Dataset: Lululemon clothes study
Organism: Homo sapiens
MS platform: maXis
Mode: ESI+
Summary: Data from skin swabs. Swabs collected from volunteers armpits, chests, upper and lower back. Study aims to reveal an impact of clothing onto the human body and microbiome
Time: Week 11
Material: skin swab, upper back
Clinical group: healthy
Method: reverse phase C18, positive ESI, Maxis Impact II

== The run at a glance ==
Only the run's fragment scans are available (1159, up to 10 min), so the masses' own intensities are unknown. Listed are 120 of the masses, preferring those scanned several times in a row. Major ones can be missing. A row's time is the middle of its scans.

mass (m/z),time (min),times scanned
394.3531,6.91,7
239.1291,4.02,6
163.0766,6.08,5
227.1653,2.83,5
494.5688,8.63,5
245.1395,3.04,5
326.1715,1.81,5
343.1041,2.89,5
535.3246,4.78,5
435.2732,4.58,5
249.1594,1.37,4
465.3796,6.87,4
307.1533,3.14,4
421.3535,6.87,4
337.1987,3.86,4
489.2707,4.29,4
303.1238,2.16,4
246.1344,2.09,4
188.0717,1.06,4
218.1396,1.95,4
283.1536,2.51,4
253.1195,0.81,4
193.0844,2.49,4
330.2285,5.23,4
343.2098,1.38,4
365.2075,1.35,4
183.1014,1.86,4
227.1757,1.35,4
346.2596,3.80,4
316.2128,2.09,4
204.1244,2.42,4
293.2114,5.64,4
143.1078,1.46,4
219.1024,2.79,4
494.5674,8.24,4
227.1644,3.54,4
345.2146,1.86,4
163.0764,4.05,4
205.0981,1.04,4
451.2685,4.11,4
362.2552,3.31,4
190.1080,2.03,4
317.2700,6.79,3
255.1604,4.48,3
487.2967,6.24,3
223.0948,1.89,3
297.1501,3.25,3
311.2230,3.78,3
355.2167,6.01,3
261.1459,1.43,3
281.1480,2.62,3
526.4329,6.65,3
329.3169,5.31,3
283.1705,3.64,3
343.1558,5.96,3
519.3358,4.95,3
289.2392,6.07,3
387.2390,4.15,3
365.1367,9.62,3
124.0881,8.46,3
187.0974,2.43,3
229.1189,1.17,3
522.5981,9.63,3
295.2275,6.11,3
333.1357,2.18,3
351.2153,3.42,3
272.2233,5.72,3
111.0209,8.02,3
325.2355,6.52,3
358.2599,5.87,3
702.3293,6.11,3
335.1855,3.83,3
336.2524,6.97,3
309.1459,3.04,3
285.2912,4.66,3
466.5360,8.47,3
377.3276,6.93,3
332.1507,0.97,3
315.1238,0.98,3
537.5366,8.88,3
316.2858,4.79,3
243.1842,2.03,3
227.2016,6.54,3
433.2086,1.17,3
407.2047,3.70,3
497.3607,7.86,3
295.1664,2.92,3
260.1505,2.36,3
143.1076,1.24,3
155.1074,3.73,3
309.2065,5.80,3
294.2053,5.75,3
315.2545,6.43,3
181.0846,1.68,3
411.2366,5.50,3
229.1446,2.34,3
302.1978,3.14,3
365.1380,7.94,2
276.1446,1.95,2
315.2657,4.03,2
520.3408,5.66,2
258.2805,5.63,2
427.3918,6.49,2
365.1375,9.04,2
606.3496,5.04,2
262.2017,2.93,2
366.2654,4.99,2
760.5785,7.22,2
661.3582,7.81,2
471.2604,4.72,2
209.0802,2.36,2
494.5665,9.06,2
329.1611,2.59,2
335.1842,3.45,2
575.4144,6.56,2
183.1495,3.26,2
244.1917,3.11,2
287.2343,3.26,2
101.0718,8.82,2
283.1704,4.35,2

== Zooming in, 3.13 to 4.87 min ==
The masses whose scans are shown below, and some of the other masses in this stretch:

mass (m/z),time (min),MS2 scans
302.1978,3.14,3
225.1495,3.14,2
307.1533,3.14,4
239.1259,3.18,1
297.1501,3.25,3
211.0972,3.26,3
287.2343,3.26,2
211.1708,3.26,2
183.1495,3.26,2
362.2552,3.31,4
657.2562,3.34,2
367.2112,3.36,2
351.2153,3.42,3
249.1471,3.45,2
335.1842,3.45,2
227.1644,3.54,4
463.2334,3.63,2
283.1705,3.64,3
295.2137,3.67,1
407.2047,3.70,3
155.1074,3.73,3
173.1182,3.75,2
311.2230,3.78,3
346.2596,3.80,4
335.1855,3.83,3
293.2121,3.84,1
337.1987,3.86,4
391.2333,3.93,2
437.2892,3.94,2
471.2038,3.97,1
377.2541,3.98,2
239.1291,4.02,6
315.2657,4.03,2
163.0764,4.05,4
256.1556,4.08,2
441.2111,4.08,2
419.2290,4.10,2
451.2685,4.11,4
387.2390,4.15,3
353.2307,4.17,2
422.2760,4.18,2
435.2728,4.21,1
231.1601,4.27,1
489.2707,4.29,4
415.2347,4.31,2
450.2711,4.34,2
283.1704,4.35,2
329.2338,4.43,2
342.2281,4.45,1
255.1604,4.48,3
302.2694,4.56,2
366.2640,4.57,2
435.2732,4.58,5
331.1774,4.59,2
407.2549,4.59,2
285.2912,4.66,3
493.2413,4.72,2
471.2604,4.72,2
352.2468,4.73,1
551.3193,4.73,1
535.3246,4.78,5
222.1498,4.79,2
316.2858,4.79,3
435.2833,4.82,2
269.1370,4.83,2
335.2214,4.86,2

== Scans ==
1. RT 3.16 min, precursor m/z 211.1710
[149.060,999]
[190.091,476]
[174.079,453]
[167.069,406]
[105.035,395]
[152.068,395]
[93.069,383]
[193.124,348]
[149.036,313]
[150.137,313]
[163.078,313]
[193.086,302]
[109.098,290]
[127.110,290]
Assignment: Best ion formula, uncertain: C13H23O2+. A better scan would help confirm this. Much of the strong signal is not assigned to this ion.

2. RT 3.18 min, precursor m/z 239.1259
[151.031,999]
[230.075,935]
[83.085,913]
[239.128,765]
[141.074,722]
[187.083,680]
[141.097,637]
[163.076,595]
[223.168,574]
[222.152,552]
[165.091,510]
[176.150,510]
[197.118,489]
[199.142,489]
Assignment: Small ions: 83.085 C6H11+. No confident formula. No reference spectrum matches.

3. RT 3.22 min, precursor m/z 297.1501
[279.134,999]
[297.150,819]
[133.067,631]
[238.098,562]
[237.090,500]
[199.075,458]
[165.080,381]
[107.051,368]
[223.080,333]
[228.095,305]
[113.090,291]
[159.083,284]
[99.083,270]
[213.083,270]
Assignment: Best ion formula, uncertain: C19H21O3+. A better scan would help confirm this. Much of the strong signal is not assigned to this ion.

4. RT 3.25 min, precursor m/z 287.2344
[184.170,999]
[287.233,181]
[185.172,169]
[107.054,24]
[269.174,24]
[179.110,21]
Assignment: [M+H]+ of C15H30N2O3, probably carboxymethyl-dimethyl-[3-(octanoylamino)propyl]azanium, CCCCCCCC(=O)NCCC[N+](C)(C)CC(=O)[O-]. A better scan would help confirm this. Confidence 0.71.
Chance of each structure for C15H30N2O3 [M+H]+:
- carboxymethyl-dimethyl-[3-(octanoylamino)propyl]azanium, CCCCCCCC(=O)NCCC[N+](C)(C)CC(=O)[O-] 71%
- not listed 29%

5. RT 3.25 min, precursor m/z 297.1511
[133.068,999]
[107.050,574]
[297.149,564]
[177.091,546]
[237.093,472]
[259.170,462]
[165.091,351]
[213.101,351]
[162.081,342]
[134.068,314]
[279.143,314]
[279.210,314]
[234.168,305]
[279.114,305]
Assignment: Precursor loses H2O to 279.143. Best ion formula, uncertain: C19H21O3+. A better scan would help confirm this. Much of the strong signal is not assigned to this ion.

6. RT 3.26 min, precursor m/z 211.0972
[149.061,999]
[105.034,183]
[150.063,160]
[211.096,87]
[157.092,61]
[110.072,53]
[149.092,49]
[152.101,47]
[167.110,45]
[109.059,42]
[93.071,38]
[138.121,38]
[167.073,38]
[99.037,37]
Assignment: [M+H]+ of C11H14O4; best candidate, uncertain: 2-(2-Hydroxyethoxy)ethyl benzoate, O=C(OCCOCCO)c1ccccc1. Confidence 0.70. Likely class: Benzene and substituted derivatives. A better scan would help confirm this.
Chance of each structure for C11H14O4 [M+H]+:
- 2-(2-Hydroxyethoxy)ethyl benzoate, O=C(OCCOCCO)c1ccccc1 70%
- not listed 30%

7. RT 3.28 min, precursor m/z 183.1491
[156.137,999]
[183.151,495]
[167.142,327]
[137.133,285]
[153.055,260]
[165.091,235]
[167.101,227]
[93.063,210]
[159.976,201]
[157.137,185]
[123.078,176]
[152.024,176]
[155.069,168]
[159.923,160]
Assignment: Composition C10H19N2O+; not identified further. A better scan would help confirm this.

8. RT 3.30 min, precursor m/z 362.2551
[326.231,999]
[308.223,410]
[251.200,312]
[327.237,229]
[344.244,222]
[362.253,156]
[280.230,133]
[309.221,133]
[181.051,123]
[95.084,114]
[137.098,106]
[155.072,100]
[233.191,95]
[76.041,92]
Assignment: Precursor loses H2O to 344.244, 3 H2O to 308.223. Fragments: 344.244 C18H34NO5+, 326.231 C18H32NO4+, 308.223 C18H30NO3+, 280.230 C17H30NO2+, 251.200 C16H27O2+, 181.051 C9H9O4+. Best ion formula, uncertain: C18H36NO6+. Confidence 0.52.

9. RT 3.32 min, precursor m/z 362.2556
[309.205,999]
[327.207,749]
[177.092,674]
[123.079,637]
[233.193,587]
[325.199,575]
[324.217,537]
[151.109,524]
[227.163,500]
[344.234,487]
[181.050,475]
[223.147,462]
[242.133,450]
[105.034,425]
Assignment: Composition C18H36NO6+; not identified further. A better scan would help confirm this. Much of the strong signal is not assigned to this ion.

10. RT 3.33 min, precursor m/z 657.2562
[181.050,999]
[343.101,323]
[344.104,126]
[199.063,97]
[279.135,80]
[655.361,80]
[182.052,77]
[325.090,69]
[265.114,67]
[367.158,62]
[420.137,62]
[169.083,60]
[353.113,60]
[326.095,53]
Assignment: Ion C34H41O13+, likely [M+H]+ of C34H40O13; structure open. A better scan would help confirm this. Confidence 0.73.

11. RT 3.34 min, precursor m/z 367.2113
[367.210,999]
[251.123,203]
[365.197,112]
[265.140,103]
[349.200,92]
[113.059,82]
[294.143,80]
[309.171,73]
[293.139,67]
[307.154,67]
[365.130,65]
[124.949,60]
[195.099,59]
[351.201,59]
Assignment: Precursor loses H2O to 349.200. Best ion formula, uncertain: C18H32NaO6+. This ion alone may not settle the call.

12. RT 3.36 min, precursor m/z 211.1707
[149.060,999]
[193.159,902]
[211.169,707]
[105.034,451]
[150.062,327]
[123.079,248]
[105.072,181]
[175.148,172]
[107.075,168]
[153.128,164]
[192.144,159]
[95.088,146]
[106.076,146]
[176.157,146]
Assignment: Precursor loses 2 H2O to 175.148. Best ion formula, uncertain: C13H23O2+. A better scan would help confirm this.

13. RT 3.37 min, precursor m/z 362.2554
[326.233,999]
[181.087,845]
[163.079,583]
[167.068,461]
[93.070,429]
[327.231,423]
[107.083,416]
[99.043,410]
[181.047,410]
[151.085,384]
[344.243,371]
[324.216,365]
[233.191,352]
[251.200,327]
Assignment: Precursor loses H2O to 344.243, 2 H2O to 326.233. Best ion formula, uncertain: C18H36NO6+. A better scan would help confirm this.

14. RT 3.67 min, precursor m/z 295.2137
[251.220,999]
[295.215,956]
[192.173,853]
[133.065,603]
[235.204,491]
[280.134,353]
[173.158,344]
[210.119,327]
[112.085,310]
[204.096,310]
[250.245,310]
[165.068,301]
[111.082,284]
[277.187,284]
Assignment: No confident formula. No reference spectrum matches.

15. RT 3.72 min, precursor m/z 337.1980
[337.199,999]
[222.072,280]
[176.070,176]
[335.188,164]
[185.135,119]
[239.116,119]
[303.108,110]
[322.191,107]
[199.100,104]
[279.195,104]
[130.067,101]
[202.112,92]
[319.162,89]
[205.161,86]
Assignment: Best ion formula, uncertain: C17H30NaO5+. This ion alone may not settle the call.

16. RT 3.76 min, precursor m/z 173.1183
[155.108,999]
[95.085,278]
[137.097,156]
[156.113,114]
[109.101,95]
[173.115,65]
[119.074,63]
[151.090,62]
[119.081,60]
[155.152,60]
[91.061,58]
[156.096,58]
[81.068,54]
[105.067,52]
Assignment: Precursor loses H2O to 155.108, 2 H2O to 137.097. Ion C9H17O3+, likely [M+H]+ of C9H16O3; structure open. A better scan would help confirm this. Confidence 0.87.
Chance of each structure for C9H16O3 [M+H]+:
- Hexacyclonate, O=C(O)CC1(CO)CCCCC1 20%
- 6-(2-hydroxybutyl)oxan-2-one, CCC(O)CC1CCCC(=O)O1 7%
- FA 9:1+1O, O=CCCCCCCCC(=O)O 7%
- 8-oxo-nonanoic acid, CC(=O)CCCCCCC(=O)O 6%
- not listed 60%

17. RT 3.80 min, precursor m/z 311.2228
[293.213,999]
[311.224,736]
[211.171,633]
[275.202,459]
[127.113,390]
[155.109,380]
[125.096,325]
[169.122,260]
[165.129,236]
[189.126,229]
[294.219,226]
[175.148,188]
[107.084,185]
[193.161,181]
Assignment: Precursor loses H2O to 293.213, 2 H2O to 275.202. Best ion formula, uncertain: C18H31O4+. Confidence 0.74.

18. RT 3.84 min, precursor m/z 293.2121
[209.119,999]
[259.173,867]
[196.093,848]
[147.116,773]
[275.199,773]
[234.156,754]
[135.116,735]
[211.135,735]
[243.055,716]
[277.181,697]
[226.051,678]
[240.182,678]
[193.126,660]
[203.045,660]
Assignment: Best ion formula, uncertain: C18H29O3+. A better scan would help confirm this. Much of the strong signal is not assigned to this ion.

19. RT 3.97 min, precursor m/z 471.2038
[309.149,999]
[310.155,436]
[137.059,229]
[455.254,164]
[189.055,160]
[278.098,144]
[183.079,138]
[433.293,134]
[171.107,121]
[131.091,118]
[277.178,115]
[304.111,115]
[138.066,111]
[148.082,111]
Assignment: Precursor loses C6H10O5 to 309.149. Best ion formula, uncertain: C26H31O8+. A better scan would help confirm this. Confidence 0.72.

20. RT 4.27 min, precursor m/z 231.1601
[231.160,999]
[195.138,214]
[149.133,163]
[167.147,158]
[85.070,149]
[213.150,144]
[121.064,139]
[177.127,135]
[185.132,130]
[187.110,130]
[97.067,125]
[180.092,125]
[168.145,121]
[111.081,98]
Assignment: Precursor loses H2O to 213.150, 2 H2O to 195.138, 3 H2O to 177.127. Composition C12H23O4+; not identified further. A better scan would help confirm this.

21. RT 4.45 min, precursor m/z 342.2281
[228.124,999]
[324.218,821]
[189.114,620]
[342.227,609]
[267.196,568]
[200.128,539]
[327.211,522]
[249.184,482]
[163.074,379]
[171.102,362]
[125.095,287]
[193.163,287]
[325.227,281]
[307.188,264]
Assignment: Precursor loses H2O to 324.218, C2H5NO2 to 267.196. Candidate ion formulas, none certain: C18H32NO5+ 0.88. The first would be C18H31NO5 as [M+H]+. Assuming C18H32NO5+: peaks explained: 324.218 C18H30NO4+, 228.124 C11H18NO4+, 189.114 C9H17O4+. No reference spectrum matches.

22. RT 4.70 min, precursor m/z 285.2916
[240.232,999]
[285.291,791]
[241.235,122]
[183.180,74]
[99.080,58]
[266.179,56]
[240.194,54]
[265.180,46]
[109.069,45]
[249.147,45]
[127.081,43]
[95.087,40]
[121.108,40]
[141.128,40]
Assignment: Precursor loses C2H7N to 240.232. Ion C17H37N2O+, likely [M+H]+ of C17H36N2O; structure open. A better scan would help confirm this. Confidence 0.75.
Chance of each structure for C17H36N2O [M+H]+:
- N-[2-(dimethylamino)ethyl]tridecanamide, CCCCCCCCCCCCC(=O)NCCN(C)C 6%
- N-[3-(Dimethylamino)propyl]dodecanamide, CCCCCCCCCCCC(=O)NCCCN(C)C 4%
- N-[3-(ethylamino)propyl]dodecanamide, CCCCCCCCCCCC(=O)NCCCNCC 4%
- not listed 86%

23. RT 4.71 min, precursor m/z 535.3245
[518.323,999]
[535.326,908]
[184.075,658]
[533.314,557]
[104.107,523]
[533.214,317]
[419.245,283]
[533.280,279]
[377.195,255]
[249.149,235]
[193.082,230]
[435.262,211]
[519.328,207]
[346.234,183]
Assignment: Small ions: 104.107 C5H14NO+. Often a marker: 104.107 (choline); isomers are possible. No confident formula. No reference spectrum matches.

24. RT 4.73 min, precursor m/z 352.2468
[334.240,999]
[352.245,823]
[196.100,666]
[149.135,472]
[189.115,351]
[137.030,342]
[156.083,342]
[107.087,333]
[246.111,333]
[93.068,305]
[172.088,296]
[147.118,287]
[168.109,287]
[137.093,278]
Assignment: Small ions: 107.087 C8H11+. No confident formula. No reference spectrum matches.

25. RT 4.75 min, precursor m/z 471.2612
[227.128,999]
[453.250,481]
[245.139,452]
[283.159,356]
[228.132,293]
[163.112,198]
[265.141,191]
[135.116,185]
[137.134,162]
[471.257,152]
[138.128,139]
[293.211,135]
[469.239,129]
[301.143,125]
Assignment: Precursor loses H2O to 453.250. Small ions: 137.134 C10H17+. Candidate ion formulas, none certain: C25H35N4O5+ 0.16. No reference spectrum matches.

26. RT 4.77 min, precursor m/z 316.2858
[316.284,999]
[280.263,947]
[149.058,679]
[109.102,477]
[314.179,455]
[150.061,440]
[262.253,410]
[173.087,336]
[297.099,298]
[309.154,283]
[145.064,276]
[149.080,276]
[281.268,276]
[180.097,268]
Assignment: Precursor loses 2 H2O to 280.263, 3 H2O to 262.253. Peaks explained: 280.263 C18H34NO+, 262.253 C18H32N+, 109.102 C8H13+. Best ion formula, uncertain: C18H38NO3+. Much of the strong signal is not assigned to this ion.

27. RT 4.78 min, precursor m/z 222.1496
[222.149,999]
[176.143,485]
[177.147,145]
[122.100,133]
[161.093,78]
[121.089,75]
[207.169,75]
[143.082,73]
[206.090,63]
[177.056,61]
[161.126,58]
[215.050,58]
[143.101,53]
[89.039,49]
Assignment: Precursor loses CH2O2 to 176.143. Assigned product ions: 176.143 C12H18N+, 89.039 C7H5+. Best ion formula, uncertain: C13H20NO2+.

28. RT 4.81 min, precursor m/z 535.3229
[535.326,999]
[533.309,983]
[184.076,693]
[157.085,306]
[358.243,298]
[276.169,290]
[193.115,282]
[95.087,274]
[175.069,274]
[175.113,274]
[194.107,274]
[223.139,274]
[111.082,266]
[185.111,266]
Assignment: Small ions: 95.087 C7H11+. No confident formula. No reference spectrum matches.

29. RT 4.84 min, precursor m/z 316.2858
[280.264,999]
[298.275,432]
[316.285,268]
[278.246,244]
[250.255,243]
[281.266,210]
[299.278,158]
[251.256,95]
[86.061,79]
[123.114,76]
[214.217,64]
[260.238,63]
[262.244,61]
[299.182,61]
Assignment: Precursor loses H2O to 298.275, 2 H2O to 280.264. Best ion formula, uncertain: C18H38NO3+. Confidence 0.82.

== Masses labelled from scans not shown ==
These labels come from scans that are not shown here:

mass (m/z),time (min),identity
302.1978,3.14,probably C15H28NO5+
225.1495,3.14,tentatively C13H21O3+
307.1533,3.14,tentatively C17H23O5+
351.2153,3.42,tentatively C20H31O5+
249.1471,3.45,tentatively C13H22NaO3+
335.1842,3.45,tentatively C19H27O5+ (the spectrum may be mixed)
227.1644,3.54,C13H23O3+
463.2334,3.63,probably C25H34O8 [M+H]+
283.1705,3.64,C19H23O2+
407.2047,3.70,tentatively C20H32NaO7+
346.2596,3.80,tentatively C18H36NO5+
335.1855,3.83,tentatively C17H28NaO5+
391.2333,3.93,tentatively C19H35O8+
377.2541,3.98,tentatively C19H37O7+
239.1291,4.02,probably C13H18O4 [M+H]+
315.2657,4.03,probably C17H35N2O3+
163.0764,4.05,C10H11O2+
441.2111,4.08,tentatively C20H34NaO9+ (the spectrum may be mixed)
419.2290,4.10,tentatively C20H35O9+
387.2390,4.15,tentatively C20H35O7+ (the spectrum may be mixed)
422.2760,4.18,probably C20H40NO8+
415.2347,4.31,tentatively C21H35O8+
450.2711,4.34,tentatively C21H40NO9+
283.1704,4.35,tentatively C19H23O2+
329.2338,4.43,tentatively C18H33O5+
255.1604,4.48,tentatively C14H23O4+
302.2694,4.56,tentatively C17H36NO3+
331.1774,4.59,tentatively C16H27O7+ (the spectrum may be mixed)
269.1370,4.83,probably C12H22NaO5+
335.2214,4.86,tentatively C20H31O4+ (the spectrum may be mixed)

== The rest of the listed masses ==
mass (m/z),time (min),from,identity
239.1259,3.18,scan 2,no label
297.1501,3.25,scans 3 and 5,tentatively C19H21O3+ (the spectrum may be mixed)
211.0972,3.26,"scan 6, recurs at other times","tentatively 2-(2-Hydroxyethoxy)ethyl benzoate, C11H14O4 [M+H]+, usually a lab contaminant (perhaps background, or a peak's tail)"
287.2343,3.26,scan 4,"likely carboxymethyl-dimethyl-[3-(octanoylamino)propyl]azanium, C15H30N2O3 [M+H]+, usually a lab contaminant"
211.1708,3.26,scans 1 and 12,tentatively C13H23O2+ (the spectrum may be mixed)
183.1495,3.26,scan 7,probably C10H19N2O+
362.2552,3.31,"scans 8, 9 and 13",tentatively C18H36NO6+
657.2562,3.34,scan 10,probably C34H40O13 [M+H]+
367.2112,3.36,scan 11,tentatively C18H32NaO6+
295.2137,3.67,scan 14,no label
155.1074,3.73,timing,probably [M+H-H2O]+ of the molecule that gives 173.1182 (C9H16O3)
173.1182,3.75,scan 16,probably C9H16O3 [M+H]+
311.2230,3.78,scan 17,tentatively C18H31O4+
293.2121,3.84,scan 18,tentatively C18H29O3+ (the spectrum may be mixed)
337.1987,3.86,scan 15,tentatively C17H30NaO5+
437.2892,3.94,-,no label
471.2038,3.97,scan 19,tentatively C26H31O8+
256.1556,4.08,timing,probably [M+NH4]+ of the molecule that gives 239.1291 (C13H18O4)
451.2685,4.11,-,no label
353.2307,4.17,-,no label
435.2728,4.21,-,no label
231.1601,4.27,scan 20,probably C12H23O4+
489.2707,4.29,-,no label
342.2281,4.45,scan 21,no label
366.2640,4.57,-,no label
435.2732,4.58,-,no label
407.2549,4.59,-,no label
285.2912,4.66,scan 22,probably C17H36N2O [M+H]+
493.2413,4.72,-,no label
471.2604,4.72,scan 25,no label
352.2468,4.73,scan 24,no label
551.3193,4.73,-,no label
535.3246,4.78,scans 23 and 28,no label
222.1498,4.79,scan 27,tentatively C13H20NO2+
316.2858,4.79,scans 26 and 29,tentatively C18H38NO3+ (the spectrum may be mixed)
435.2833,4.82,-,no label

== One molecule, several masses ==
- At 3.75 min, 2 masses probably come from one molecule, C9H16O3: 173.1182 [M+H]+ and 155.1074 [M+H-H2O]+.
- At 4.02 min, 2 masses probably come from one molecule, C13H18O4: 239.1291 [M+H]+ and 256.1556 [M+NH4]+.